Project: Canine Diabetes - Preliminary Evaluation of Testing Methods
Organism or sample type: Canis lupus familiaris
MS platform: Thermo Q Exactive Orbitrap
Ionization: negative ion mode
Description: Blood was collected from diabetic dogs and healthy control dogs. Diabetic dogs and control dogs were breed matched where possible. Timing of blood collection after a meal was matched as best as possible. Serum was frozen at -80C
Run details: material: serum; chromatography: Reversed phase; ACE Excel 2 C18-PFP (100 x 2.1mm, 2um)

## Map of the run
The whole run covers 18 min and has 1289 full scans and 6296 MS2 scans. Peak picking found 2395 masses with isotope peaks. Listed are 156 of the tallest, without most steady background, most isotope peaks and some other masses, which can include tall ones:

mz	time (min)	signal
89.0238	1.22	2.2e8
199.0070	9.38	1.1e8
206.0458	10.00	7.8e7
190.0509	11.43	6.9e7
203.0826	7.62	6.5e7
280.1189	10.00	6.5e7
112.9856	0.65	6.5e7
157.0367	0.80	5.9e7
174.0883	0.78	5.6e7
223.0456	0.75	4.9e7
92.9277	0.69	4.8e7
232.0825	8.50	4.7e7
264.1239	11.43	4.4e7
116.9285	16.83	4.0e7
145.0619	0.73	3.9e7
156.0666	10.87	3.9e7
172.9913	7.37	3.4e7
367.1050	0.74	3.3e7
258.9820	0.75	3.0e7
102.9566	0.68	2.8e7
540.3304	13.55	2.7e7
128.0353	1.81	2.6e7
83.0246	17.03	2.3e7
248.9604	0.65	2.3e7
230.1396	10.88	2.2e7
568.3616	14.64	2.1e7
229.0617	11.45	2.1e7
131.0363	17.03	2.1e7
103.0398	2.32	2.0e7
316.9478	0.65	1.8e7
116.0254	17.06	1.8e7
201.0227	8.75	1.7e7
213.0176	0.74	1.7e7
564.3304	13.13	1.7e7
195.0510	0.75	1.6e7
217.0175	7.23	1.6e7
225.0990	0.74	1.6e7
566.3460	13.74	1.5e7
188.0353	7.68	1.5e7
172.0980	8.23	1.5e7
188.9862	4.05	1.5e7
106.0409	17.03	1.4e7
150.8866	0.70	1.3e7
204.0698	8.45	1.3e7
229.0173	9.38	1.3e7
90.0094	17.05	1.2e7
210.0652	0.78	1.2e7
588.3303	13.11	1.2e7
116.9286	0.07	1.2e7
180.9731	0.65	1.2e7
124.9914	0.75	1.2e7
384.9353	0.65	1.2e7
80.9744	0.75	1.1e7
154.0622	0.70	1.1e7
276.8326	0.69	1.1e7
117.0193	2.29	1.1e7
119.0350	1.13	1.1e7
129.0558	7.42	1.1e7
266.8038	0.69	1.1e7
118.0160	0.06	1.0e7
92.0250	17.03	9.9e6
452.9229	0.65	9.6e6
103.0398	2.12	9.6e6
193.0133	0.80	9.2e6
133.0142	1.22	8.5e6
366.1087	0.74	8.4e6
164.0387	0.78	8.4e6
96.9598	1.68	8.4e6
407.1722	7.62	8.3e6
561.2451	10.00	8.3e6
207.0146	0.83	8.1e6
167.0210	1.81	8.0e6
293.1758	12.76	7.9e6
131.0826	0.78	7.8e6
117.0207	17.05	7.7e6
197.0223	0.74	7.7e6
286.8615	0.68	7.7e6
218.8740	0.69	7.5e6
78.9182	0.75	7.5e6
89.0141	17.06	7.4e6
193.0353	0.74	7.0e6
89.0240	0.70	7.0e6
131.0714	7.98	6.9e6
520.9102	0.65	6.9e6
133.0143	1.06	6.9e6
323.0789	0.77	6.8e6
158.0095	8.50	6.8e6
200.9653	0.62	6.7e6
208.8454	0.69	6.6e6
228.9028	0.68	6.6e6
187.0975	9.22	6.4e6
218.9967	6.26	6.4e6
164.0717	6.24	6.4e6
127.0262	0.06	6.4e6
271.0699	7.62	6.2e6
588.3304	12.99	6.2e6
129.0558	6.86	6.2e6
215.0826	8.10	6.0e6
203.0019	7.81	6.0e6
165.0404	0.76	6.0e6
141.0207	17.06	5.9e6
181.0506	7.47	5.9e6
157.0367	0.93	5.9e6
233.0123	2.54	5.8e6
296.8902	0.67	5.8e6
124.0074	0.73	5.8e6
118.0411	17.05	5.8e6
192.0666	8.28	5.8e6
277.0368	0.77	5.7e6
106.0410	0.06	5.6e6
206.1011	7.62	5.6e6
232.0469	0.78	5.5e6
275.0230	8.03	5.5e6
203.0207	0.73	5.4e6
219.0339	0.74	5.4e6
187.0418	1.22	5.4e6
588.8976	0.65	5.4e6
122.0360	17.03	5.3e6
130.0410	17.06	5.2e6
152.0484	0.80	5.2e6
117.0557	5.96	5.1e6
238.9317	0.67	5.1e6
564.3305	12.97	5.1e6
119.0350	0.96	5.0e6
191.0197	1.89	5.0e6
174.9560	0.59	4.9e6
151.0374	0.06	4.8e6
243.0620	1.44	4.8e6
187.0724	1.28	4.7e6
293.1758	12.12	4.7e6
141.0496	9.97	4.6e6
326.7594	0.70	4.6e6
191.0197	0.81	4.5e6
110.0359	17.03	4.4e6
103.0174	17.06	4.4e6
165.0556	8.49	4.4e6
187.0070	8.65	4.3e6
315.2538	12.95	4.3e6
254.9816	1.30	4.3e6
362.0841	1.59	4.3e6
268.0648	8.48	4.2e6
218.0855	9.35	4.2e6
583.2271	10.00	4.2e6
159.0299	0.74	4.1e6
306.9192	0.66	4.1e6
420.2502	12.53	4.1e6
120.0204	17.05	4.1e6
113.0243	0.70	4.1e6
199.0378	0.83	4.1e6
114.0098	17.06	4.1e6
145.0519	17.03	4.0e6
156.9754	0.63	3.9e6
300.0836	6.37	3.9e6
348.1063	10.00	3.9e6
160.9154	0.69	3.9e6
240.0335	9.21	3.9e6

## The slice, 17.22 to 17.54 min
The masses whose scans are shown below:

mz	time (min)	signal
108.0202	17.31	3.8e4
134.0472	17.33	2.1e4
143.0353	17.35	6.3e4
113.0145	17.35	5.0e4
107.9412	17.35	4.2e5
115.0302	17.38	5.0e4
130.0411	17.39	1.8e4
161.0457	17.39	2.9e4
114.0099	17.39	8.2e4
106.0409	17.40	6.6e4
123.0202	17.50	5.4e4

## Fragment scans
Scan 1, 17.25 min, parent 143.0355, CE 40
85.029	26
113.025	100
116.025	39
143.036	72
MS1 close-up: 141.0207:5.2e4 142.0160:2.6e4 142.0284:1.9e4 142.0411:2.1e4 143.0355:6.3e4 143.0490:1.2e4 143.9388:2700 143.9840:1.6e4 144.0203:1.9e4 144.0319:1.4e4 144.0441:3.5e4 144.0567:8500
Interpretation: Best ion formula, uncertain: C6H7O4-. (p = 0.88).
Annotated peaks: 85.029: C4H5O2- (C2H2O2 lost); 113.025: C5H5O3- (CH2O lost); 143.036: C6H7O4- (precursor)

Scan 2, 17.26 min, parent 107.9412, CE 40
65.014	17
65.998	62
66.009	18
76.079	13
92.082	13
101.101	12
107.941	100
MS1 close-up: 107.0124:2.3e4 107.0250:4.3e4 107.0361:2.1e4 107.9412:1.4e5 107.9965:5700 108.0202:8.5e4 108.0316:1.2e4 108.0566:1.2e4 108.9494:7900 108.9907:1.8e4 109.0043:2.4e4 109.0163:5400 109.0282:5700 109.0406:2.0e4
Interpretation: Best ion formula, uncertain: C2Cl2N-. This scan alone may not settle the call. Much of the strong signal is not assigned to this ion.

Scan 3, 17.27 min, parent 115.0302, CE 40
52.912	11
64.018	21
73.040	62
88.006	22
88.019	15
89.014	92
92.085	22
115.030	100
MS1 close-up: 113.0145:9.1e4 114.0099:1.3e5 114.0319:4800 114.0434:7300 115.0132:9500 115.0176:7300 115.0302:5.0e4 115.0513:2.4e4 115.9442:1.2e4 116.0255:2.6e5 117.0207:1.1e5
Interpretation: Losses from the precursor: HCN to 88.019. Formula: undetermined. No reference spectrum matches.

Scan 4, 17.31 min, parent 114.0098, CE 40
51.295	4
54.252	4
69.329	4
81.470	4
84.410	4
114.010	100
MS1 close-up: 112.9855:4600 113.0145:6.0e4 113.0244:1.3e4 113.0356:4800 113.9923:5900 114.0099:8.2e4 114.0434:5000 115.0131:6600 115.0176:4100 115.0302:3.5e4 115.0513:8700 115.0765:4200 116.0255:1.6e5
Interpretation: Best ion formula, uncertain: C6N3-. This scan alone may not settle the call.

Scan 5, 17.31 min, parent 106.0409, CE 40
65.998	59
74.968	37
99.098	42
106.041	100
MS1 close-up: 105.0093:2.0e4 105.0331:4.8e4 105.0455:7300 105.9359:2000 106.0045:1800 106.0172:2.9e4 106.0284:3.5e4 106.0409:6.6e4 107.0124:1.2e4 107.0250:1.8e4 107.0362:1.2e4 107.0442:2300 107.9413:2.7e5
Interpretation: Ion formula C5H4N3-; adduct and structure open. This scan alone may not settle the call. The spectrum may be mixed.

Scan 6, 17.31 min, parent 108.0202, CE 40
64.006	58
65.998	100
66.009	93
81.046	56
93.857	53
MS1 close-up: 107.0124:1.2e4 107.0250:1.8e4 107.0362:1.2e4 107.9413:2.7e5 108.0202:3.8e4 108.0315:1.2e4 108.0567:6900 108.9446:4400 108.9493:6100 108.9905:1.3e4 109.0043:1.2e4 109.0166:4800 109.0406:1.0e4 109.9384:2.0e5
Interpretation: C4H2N3O-; most likely C4H3N3O as [M-H]-. No structure assigned. (p = 0.90) The spectrum may be mixed.
Chance of each structure for C4H3N3O [M-H]-: 13% 2-oxa-3,7,8-triazabicyclo[4.2.0]octa-1(8),3,5-triene, c1cc2[nH]nc-2on1; 87% something else
Annotated peaks: 64.006: C3N2-•; 65.998: C3NO- (CH2N2 lost)

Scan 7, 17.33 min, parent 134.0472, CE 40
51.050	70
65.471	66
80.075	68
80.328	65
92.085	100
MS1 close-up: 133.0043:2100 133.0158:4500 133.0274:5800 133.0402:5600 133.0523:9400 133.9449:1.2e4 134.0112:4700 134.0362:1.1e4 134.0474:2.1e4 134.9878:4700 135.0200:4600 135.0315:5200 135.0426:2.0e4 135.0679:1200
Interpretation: Best ion formula, uncertain: C5H4N5-. Much of the strong signal is not assigned to this ion. The spectrum may be mixed.

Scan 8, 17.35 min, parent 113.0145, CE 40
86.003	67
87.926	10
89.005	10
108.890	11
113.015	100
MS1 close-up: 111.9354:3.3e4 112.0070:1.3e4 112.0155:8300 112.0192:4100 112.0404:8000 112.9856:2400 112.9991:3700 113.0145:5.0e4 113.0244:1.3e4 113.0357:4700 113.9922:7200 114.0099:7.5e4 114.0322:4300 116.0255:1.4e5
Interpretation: Best ion formula, uncertain: C7HN2-. This scan alone may not settle the call. (p = 0.86)

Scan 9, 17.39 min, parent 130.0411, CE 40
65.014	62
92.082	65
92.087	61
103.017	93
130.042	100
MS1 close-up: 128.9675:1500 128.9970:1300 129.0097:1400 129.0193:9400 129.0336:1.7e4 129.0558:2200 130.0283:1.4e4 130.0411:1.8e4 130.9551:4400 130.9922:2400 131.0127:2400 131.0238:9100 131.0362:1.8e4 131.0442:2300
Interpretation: C7H4N3-; most likely C7H5N3 as [M-H]-. No structure assigned. (p = 0.74).
Annotated peaks: 65.014: C3HN2- (C4H3N lost); 130.042: C7H4N3- (precursor)

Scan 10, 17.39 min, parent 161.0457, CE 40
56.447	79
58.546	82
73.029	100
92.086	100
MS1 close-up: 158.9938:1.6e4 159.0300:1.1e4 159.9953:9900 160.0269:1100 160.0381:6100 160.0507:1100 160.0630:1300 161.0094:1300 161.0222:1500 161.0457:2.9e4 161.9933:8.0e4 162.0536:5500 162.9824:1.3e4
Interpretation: Ion formula C6H9O5-; adduct and structure open. This scan alone may not settle the call. Much of the strong signal is not assigned to this ion.

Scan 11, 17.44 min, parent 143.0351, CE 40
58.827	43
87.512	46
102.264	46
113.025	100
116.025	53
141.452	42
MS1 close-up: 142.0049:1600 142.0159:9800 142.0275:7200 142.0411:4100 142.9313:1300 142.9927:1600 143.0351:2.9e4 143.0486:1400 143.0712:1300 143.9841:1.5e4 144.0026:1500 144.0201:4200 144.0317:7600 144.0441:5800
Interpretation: Best ion formula, uncertain: C6H7O4-. Much of the strong signal is not assigned to this ion.

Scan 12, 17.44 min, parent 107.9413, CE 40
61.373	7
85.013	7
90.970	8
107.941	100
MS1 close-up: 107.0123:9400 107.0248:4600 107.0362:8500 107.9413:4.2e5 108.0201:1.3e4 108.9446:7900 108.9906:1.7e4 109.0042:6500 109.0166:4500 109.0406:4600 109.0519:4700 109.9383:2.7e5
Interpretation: Best ion formula, uncertain: C2Cl2N-. This scan alone may not settle the call.

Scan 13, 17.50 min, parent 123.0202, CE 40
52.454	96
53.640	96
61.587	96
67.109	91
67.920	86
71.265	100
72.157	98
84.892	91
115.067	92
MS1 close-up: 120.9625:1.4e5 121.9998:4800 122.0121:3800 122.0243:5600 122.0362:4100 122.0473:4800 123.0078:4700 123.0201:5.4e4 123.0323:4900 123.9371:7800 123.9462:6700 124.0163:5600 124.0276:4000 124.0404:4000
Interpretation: Best ion formula, uncertain: C5H3N2O2-. This scan alone may not settle the call. Much of the strong signal is not assigned to this ion.

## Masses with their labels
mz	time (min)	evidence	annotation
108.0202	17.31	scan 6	probably C4H3N3O [M-H]- (the spectrum may be mixed)
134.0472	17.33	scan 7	tentatively C5H4N5- (the spectrum may be mixed)
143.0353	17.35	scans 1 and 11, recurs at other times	tentatively C6H7O4- (perhaps background, or a peak's tail)
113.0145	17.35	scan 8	tentatively C7HN2-
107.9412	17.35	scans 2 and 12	tentatively C2Cl2N- (the spectrum may be mixed)
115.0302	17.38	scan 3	unknown
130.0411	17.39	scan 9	probably C7H5N3 [M-H]-
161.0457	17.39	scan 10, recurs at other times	probably C6H9O5- (the spectrum may be mixed) (perhaps background, or a peak's tail)
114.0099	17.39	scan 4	tentatively C6N3-
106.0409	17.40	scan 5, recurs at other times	probably C5H4N3- (the spectrum may be mixed) (perhaps background, or a peak's tail)
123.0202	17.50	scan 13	tentatively C5H3N2O2- (the spectrum may be mixed)